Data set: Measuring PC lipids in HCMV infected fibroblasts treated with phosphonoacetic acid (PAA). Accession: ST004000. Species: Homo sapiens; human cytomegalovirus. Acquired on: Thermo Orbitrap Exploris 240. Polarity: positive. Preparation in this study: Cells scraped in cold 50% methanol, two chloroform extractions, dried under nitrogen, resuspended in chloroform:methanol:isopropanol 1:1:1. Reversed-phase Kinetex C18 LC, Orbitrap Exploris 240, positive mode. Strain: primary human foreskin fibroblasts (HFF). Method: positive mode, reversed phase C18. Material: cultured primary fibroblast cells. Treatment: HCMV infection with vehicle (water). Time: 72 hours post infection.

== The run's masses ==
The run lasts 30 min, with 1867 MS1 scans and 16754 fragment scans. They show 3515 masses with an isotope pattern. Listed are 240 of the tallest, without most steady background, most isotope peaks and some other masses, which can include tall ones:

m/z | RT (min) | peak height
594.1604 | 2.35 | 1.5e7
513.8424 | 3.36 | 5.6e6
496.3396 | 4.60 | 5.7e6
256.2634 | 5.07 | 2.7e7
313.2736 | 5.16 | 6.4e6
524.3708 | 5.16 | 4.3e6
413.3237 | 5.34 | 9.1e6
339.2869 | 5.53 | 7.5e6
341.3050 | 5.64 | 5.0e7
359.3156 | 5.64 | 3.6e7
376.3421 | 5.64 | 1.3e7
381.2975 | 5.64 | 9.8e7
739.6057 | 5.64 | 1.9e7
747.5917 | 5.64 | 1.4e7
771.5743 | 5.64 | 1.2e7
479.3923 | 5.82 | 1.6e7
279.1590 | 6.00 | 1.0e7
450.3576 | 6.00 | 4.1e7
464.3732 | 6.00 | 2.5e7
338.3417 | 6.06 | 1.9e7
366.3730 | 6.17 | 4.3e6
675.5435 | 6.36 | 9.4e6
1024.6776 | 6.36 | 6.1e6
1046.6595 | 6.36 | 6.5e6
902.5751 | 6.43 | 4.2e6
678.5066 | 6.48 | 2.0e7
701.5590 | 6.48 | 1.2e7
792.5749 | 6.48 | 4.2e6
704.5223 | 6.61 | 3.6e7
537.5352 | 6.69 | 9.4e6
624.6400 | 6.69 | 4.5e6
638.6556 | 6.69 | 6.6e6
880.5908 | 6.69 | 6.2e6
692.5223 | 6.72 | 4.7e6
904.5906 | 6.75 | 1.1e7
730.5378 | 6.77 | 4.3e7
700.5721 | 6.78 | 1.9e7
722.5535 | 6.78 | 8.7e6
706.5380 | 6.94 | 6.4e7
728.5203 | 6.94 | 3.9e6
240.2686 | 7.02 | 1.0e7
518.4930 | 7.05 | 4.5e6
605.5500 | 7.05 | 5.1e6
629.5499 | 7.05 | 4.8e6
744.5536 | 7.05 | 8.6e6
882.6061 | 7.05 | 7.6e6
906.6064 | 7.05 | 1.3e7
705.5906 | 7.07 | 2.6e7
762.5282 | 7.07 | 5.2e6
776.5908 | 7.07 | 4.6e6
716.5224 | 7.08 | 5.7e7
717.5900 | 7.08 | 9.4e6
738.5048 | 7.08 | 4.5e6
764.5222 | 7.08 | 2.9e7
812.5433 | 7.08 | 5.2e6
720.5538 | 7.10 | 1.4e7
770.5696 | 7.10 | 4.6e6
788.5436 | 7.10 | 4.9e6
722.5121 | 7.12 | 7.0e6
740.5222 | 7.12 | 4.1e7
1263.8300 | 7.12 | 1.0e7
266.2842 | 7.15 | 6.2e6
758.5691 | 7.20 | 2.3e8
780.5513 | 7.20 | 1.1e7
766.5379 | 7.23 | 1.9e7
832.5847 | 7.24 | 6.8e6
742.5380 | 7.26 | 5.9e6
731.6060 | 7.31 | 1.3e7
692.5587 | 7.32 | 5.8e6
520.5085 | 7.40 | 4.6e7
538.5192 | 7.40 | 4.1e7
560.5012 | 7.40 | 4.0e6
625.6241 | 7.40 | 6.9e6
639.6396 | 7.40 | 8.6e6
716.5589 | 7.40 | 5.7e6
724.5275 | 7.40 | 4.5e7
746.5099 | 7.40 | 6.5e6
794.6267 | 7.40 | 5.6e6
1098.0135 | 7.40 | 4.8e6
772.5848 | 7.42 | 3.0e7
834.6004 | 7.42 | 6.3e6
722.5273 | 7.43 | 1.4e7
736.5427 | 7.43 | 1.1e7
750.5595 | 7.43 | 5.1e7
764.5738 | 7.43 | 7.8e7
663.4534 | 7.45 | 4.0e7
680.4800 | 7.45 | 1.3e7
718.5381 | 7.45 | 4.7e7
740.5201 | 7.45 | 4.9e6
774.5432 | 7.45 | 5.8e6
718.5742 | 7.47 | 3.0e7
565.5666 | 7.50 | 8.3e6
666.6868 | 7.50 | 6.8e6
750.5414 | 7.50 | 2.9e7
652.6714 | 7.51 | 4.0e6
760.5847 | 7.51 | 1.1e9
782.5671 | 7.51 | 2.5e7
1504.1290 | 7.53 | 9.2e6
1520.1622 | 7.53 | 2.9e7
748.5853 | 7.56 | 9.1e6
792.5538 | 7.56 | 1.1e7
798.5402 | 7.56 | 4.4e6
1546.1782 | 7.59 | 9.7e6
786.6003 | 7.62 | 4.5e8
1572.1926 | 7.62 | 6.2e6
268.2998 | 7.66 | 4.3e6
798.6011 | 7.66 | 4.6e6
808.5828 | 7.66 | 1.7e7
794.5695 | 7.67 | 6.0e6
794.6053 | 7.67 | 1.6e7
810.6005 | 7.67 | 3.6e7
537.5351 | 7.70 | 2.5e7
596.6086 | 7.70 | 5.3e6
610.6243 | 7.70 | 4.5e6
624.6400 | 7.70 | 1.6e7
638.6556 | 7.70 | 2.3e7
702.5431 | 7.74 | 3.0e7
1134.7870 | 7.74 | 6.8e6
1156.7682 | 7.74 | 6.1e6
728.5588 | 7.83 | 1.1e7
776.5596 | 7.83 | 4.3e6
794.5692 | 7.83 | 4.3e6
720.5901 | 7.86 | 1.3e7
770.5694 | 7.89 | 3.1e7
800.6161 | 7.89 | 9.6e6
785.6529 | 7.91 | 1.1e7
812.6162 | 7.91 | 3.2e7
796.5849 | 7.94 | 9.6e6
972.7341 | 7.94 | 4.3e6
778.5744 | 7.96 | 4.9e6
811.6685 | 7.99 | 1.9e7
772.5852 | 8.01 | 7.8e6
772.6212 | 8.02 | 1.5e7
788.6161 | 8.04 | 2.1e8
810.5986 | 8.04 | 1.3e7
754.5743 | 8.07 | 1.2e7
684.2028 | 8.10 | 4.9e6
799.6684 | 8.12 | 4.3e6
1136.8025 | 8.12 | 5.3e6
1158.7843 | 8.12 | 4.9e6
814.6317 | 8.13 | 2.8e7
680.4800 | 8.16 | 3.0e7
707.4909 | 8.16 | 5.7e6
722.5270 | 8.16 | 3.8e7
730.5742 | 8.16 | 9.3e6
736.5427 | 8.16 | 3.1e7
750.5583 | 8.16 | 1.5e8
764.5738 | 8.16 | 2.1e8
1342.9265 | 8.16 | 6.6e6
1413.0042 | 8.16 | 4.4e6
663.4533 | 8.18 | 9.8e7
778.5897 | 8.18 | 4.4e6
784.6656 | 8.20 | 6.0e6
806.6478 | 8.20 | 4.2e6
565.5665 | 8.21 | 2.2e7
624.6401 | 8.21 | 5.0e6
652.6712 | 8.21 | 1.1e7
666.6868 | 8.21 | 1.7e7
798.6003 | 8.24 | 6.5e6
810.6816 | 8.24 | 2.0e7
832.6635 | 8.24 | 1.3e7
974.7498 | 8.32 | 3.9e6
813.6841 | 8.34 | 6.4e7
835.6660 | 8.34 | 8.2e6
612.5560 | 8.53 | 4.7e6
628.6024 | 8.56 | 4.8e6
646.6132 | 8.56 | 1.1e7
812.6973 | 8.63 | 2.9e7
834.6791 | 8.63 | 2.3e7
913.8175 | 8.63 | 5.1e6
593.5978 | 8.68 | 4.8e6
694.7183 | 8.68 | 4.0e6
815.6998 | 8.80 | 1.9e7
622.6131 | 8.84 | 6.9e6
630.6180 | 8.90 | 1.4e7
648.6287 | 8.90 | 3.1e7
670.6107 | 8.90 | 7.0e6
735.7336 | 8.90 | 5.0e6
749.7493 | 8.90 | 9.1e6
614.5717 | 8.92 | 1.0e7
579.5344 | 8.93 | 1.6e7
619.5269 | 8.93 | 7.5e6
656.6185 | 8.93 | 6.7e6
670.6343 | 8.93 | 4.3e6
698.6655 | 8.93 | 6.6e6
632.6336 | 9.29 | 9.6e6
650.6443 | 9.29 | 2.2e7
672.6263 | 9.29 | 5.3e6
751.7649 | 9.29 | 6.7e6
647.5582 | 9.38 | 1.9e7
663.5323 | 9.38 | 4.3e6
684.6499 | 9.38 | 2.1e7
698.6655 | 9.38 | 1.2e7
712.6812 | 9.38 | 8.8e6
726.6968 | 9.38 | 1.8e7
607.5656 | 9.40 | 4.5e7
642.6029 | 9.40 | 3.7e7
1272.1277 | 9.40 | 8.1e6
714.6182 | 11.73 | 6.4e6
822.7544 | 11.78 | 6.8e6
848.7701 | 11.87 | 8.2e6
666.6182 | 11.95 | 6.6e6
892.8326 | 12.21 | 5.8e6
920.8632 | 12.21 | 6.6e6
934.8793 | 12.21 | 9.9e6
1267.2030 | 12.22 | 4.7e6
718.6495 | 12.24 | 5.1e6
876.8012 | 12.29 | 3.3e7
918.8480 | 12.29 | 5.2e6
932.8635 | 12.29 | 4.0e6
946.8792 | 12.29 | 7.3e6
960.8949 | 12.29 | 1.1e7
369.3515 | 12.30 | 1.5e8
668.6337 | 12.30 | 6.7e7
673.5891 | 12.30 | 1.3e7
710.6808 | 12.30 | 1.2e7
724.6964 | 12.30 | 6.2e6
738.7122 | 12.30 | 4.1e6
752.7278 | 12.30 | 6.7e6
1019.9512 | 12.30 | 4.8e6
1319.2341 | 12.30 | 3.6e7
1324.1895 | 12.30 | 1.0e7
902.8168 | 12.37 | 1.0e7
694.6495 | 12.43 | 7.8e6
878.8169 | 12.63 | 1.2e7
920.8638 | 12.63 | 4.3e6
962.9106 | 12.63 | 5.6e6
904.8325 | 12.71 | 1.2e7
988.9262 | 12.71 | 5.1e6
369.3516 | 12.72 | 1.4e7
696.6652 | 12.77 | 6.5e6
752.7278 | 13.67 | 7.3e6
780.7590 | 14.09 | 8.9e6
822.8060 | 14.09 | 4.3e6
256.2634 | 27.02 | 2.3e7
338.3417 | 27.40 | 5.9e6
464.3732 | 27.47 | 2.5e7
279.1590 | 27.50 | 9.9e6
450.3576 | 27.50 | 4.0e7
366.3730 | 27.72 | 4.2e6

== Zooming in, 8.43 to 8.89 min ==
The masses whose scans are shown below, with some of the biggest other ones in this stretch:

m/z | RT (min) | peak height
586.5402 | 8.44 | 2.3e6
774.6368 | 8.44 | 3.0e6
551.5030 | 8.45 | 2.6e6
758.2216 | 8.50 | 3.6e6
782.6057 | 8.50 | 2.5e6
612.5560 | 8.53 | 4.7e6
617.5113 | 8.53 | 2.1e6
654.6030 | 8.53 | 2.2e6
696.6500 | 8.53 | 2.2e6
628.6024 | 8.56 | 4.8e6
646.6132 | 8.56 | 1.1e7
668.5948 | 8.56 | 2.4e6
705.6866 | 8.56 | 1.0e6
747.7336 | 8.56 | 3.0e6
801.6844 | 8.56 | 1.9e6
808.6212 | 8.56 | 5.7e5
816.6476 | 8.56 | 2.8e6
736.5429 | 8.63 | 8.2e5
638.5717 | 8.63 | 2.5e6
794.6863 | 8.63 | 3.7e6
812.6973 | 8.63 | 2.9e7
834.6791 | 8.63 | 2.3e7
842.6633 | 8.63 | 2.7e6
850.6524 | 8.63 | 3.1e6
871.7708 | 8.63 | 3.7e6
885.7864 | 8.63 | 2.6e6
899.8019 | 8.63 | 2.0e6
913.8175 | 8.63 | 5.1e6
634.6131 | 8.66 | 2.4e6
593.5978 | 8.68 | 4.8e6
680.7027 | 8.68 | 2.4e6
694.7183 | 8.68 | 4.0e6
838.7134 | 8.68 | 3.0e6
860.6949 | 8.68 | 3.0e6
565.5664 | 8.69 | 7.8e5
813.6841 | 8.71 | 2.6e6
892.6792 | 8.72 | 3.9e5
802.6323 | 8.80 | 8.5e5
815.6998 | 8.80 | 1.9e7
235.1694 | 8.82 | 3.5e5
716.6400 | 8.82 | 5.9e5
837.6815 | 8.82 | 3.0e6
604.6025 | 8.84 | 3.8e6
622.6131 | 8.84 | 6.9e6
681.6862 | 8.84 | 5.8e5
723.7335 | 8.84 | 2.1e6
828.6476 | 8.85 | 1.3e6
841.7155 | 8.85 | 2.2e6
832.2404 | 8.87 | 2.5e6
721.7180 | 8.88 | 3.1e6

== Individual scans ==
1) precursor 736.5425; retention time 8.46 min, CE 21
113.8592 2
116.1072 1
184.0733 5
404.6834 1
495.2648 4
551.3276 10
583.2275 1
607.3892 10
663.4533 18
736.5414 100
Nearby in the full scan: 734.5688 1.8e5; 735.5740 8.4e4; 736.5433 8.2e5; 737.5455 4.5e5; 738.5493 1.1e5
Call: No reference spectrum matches. Formula candidates: C46H75NO4P+ 0.36.

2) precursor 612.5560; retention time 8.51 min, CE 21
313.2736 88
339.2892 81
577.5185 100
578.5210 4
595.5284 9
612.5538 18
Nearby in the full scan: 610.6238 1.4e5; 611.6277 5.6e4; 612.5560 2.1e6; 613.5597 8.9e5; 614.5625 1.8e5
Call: The fragments point to diacylglycerol: DG 16:0_18:1, C37H70O5, [M+NH4]+.
Assigned peaks:
- m/z 313.2736 C19H37O3+
- m/z 339.2892 C21H39O3+
- m/z 577.5185 C37H69O4+ (H2O + NH3 lost)
- m/z 595.5284 C37H71O5+ (NH3 lost)
- m/z 612.5538 precursor

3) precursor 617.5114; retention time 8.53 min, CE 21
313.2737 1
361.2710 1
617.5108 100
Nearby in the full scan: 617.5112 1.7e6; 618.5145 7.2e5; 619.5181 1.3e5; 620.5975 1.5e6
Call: Appears at about the same time as scan 2, and the two masses fit one molecule, C37H70O5, as [M+NH4]+ there and [M+Na]+ here. The ion is then C37H70NaO5+.
Assigned peaks:
- m/z 313.2737 C19H37O3+
- m/z 361.2710 C21H38NaO3+
- m/z 617.5108 precursor

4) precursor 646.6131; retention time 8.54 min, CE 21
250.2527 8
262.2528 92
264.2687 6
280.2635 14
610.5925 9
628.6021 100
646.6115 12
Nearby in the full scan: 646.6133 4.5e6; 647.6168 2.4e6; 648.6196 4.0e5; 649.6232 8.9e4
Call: Ion formula C42H80NO3+; adduct and structure open. (p = 0.99). Likely class: Sphingolipids.
Assigned peaks:
- m/z 250.2527 C17H32N+
- m/z 262.2528 C18H32N+
- m/z 264.2687 C18H34N+
- m/z 280.2635 C18H34NO+
- m/z 610.5925 C42H76NO+ (2 H2O lost)
- m/z 628.6021 C42H78NO2+ (H2O lost)
- m/z 646.6115 precursor

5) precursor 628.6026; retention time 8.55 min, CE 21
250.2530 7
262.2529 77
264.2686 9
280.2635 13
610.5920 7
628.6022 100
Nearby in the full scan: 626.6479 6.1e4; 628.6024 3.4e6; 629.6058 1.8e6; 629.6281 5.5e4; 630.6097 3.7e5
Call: Appears at about the same time as scan 4, and the two masses fit one molecule, C42H79NO3, as [M+H]+ there and [M+H-H2O]+ here. That would make the ion C42H78NO2+.
Assigned peaks:
- m/z 250.2530 C17H32N+
- m/z 262.2529 C18H32N+
- m/z 264.2686 C18H34N+
- m/z 280.2635 C18H34NO+
- m/z 610.5920 C42H76NO+ (H2O lost)
- m/z 628.6022 precursor

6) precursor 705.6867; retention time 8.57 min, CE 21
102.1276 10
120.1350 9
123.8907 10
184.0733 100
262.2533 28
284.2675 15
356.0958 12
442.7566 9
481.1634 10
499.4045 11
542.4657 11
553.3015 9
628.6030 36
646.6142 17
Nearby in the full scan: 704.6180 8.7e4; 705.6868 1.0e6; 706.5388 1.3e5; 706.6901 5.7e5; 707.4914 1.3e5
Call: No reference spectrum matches. Formula: undetermined. Losses from the precursor: C3H9N to 646.6142.

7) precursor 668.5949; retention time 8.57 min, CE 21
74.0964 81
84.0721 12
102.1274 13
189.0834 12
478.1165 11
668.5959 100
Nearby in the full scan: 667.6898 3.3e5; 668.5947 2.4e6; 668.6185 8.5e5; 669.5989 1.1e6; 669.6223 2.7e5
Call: Comes out with scan 4, and together they fit one molecule, C42H79NO3, as [M+H]+ there and [M+Na]+ here. [M+Na]+ of Cer 42:3;O2, C42H79NO3. This ion alone may not settle the call. (p = 0.93).
Assigned peaks:
- m/z 74.0964 C4H12N+
- m/z 102.1274 C6H16N+
- m/z 668.5959 precursor

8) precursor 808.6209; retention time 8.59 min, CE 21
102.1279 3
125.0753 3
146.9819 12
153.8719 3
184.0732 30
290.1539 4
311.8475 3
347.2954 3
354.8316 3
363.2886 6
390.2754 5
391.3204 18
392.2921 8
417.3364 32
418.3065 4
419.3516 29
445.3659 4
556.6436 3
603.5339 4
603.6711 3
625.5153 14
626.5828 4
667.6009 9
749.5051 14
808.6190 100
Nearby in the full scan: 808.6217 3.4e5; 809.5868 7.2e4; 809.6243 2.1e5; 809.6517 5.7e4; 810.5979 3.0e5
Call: Ion formula C47H87NO7P+; adduct and structure open. (p = 0.97). Likely class: Glycerophospholipids.
Assigned peaks:
- m/z 102.1279 C6H16N+
- m/z 184.0732 C5H15NO4P+
- m/z 290.1539 C20H20NO+
- m/z 363.2886 C23H39O3+
- m/z 390.2754 C24H38O4+•
- m/z 391.3204 C25H43O3+
- m/z 392.2921 C20H43NO4P+
- m/z 417.3364 C27H45O3+
- m/z 418.3065 C26H42O4+•
- m/z 419.3516 C27H47O3+
- m/z 603.5339 C39H71O4+
- m/z 625.5153 C34H74O7P+
- m/z 667.6009 C45H79O3+
- m/z 808.6190 precursor

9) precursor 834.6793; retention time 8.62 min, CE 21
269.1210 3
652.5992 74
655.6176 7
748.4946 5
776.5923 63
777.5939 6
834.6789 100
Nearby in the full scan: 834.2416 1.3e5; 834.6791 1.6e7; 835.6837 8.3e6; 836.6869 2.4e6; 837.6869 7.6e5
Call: [M+Na]+ of HexCer 42:1;O2, C48H93NO8. This ion alone may not settle the call. (p = 0.90).
Assigned peaks:
- m/z 652.5992 C42H79NNaO2+
- m/z 834.6789 precursor

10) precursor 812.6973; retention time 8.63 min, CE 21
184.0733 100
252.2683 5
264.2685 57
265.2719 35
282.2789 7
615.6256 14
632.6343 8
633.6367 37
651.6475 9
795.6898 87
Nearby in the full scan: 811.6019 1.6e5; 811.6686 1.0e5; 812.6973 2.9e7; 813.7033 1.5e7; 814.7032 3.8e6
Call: Appears at about the same time as scan 9, and together they fit one molecule, C48H93NO8, as [M+Na]+ there and [M+H]+ here. Fragments are those of a hexosylceramide. Mass fits HexCer 18:1;O2/24:0, C48H93NO8, as [M+H]+.
Assigned peaks:
- m/z 252.2683 C17H34N+
- m/z 264.2685 C18H34N+
- m/z 282.2789 C18H36NO+
- m/z 632.6343 C42H82NO2+

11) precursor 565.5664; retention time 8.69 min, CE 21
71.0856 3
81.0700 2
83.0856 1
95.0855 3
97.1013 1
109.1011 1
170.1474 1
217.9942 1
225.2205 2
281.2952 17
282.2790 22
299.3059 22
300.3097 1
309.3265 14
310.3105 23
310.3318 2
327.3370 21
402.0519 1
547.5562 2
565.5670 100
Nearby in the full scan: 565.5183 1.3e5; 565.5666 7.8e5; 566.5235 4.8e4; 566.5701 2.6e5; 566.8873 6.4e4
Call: [M+H]+ of C36H72N2O2; probably N-[2-(hexadecanoylamino)ethyl]octadecanamide, CCCCCCCCCCCCCCCCCC(=O)NCCNC(=O)CCCCCCCCCCCCCCC or a near isomer. (p = 0.71).
Assigned peaks:
- m/z 71.0856 C5H11+
- m/z 81.0700 C6H9+
- m/z 83.0856 C6H11+
- m/z 95.0855 C7H11+
- m/z 97.1013 C7H13+
- m/z 109.1011 C8H13+
- m/z 225.2205 C15H29O+
- m/z 281.2952 C18H37N2+
- m/z 282.2790 C18H36NO+
- m/z 299.3059 C18H39N2O+
- m/z 309.3265 C20H41N2+
- m/z 310.3105 C20H40NO+
- m/z 327.3370 C20H43N2O+
- m/z 547.5562 C36H71N2O+ (H2O lost)
- m/z 565.5670 precursor

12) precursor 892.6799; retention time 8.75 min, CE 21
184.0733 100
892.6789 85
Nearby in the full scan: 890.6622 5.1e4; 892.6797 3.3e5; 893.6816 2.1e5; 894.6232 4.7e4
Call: Lipid: PC 44:5 (C52H94NO8P, [M+H]+).
Assigned peaks:
- m/z 184.0733 C5H15NO4P+
- m/z 892.6789 precursor

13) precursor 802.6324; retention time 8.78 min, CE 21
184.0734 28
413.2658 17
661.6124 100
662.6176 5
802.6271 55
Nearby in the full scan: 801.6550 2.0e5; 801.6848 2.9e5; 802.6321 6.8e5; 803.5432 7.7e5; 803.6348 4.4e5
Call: Ion formula C45H89NO8P+; adduct and structure open. (p = 0.99). Likely class: Glycerophospholipids.
Assigned peaks:
- m/z 184.0734 C5H15NO4P+
- m/z 413.2658 C19H42O7P+
- m/z 661.6124 C43H81O4+
- m/z 802.6271 precursor

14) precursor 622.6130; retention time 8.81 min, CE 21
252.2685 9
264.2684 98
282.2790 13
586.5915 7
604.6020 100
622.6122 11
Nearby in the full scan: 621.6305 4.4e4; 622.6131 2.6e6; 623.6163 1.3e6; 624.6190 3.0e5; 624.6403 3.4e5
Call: ceramide; Cer 18:1;O2/22:0; C40H79NO3; [M+H]+.
Assigned peaks:
- m/z 252.2685 C17H34N+
- m/z 264.2684 C18H34N+
- m/z 282.2790 C18H36NO+
- m/z 586.5915 C40H76NO+ (2 H2O lost)
- m/z 604.6020 C40H78NO2+ (H2O lost)
- m/z 622.6122 precursor

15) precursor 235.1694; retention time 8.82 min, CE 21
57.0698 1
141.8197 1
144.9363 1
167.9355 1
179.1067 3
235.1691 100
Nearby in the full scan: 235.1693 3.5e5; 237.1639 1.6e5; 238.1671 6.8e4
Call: Ion formula C15H23O2+; adduct and structure open. (p = 0.97).
Assigned peaks:
- m/z 57.0698 C4H9+
- m/z 179.1067 C11H15O2+ (C4H8 lost)
- m/z 235.1691 precursor
Structure candidates for C15H22O2 [M+H]+, most likely first:
- 0.14 3,5-Di-tert-butylsalicylaldehyde, CC(C)(C)c1cc(C=O)c(O)c(C(C)(C)C)c1
- 0.06 3,5-Ditert-butyl-4-hydroxybenzaldehyde, CC(C)(C)c1cc(C=O)cc(C(C)(C)C)c1O
- 0.80 not listed

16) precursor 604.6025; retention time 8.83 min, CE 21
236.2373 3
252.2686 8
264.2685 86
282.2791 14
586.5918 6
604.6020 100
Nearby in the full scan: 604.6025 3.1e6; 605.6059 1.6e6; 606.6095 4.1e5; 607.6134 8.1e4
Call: Comes out with scan 14, and together they fit one molecule, C40H79NO3, as [M+H]+ there and [M+H-H2O]+ here. That would make the ion C40H78NO2+.
Assigned peaks:
- m/z 236.2373 C16H30N+
- m/z 252.2686 C17H34N+
- m/z 264.2685 C18H34N+
- m/z 282.2791 C18H36NO+
- m/z 586.5918 C40H76NO+ (H2O lost)
- m/z 604.6020 precursor

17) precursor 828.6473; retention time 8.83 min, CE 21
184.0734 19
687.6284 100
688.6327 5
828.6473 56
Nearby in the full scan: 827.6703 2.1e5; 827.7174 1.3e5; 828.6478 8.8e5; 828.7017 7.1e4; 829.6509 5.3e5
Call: Ion formula C47H91NO8P+; adduct and structure open. (p = 1.00).
Assigned peaks:
- m/z 184.0734 C5H15NO4P+
- m/z 687.6284 C45H83O4+
- m/z 828.6473 precursor

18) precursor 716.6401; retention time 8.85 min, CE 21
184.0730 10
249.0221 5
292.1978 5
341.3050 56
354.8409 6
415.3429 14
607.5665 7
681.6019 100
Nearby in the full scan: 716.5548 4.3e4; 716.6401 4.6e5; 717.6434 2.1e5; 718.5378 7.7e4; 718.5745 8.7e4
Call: Ion formula C42H86NO7+; adduct and structure open. (p = 0.99). Likely class: Glycerolipids.
Assigned peaks:
- m/z 341.3050 C21H41O3+
- m/z 415.3429 C24H47O5+
- m/z 607.5665 C39H75O4+
- m/z 681.6019 C42H81O6+ (H2O + NH3 lost)

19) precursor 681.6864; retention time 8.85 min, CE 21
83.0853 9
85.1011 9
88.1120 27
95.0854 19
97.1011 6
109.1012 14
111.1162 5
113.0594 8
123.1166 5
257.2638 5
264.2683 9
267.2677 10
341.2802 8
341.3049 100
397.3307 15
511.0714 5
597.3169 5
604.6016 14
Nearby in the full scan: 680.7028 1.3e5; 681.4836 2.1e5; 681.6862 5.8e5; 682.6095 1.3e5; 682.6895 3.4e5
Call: Ion C43H89N2O3+; neutral C43H88N2O3, RDBE 1; structure open.
Assigned peaks:
- m/z 83.0853 C6H11+
- m/z 85.1011 C6H13+
- m/z 88.1120 C5H14N+
- m/z 95.0854 C7H11+
- m/z 97.1011 C7H13+
- m/z 109.1012 C8H13+
- m/z 111.1162 C8H15+
- m/z 113.0594 C6H9O2+
- m/z 123.1166 C9H15+
- m/z 264.2683 C18H34N+
- m/z 267.2677 C18H35O+
- m/z 341.3049 C21H41O3+
- m/z 604.6016 C40H78NO2+

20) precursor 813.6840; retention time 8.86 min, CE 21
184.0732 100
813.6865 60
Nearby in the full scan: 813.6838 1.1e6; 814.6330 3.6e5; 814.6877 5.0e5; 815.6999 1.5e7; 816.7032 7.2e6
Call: Lipid: SM 42:2;O2 (C47H93N2O6P, [M+H]+).
Assigned peaks:
- m/z 184.0732 C5H15NO4P+
- m/z 813.6865 precursor

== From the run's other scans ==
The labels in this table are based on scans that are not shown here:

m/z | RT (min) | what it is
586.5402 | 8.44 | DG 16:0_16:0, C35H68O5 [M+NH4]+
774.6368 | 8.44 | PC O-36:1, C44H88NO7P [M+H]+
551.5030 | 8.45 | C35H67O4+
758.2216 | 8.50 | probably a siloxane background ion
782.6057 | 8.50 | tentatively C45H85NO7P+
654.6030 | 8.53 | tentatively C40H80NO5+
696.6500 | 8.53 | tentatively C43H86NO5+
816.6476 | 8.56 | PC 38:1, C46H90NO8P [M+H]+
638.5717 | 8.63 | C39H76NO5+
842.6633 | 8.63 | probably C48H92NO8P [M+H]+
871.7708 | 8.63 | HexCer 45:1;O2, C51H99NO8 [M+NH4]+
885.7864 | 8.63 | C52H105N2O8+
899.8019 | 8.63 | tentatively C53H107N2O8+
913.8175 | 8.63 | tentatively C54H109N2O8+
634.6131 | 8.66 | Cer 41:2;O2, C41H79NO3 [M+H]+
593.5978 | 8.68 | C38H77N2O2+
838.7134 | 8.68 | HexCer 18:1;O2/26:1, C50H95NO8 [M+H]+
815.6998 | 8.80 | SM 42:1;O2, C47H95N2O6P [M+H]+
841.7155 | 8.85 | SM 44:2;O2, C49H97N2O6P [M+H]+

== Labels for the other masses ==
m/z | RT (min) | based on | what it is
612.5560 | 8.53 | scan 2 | DG 16:0_18:1, C37H70O5 [M+NH4]+
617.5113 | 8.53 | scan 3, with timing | probably [M+Na]+ of the molecule that gives 612.5560 (DG 16:0_18:1)
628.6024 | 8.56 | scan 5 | C42H78NO2+
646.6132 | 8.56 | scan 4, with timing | probably [M+H]+ of the molecule that gives 668.5948 (likely Cer 42:3;O2)
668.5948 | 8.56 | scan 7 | likely Cer 42:3;O2, C42H79NO3 [M+Na]+
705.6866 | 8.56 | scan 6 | unknown
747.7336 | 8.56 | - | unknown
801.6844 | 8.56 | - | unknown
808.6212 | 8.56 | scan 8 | C47H87NO7P+
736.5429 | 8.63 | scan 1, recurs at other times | unknown (perhaps background, or a peak's tail)
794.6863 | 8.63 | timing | probably [M+H-H2O]+ of the molecule that gives 812.6973 (HexCer 18:1;O2/24:0)
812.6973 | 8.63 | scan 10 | HexCer 18:1;O2/24:0, C48H93NO8 [M+H]+
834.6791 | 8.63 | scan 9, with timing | probably [M+Na]+ of the molecule that gives 812.6973 (HexCer 18:1;O2/24:0)
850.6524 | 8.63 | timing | probably [M+K]+ of the molecule that gives 812.6973 (HexCer 18:1;O2/24:0)
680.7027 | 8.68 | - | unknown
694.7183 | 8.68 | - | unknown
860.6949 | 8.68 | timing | probably [M+Na]+ of the molecule that gives 838.7134 (HexCer 18:1;O2/26:1)
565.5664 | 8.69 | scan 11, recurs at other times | likely N-[2-(hexadecanoylamino)ethyl]octadecanamide or an isomer, C36H72N2O2 [M+H]+, usually a lab contaminant (perhaps background, or a peak's tail)
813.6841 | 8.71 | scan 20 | SM 42:2;O2, C47H93N2O6P [M+H]+
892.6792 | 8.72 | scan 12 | PC 44:5, C52H94NO8P [M+H]+
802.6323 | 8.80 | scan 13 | C45H89NO8P+
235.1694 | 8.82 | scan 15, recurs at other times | C15H23O2+ (perhaps background, or a peak's tail)
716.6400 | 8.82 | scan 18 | C42H86NO7+
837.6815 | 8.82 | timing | probably [M+Na]+ of the molecule that gives 815.6998 (SM 42:1;O2)
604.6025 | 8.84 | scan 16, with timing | probably [M+H-H2O]+ of the molecule that gives 622.6131 (Cer 18:1;O2/22:0)
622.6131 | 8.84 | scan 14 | Cer 18:1;O2/22:0, C40H79NO3 [M+H]+
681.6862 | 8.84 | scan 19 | C43H89N2O3+
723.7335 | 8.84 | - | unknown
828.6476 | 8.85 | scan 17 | C47H91NO8P+
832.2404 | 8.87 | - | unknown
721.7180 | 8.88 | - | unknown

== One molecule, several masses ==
- At 8.53 min, 2 masses probably come from one molecule, DG 16:0_18:1 (C37H70O5): 612.5560 [M+NH4]+ and 617.5113 [M+Na]+.
- At 8.56 min, 2 masses probably come from one molecule, likely Cer 42:3;O2 (C42H79NO3): 668.5948 [M+Na]+ and 646.6132 [M+H]+.
- At 8.63 min, 4 masses probably come from one molecule, HexCer 18:1;O2/24:0 (C48H93NO8): 812.6973 [M+H]+, 834.6791 [M+Na]+, 850.6524 [M+K]+ and 794.6863 [M+H-H2O]+.
- At 8.68 min, 2 masses probably come from one molecule, HexCer 18:1;O2/26:1 (C50H95NO8): 838.7134 [M+H]+ and 860.6949 [M+Na]+.
- At 8.80 min, 2 masses probably come from one molecule, SM 42:1;O2 (C47H95N2O6P): 815.6998 [M+H]+ and 837.6815 [M+Na]+.
- At 8.84 min, 2 masses probably come from one molecule, Cer 18:1;O2/22:0 (C40H79NO3): 622.6131 [M+H]+ and 604.6025 [M+H-H2O]+.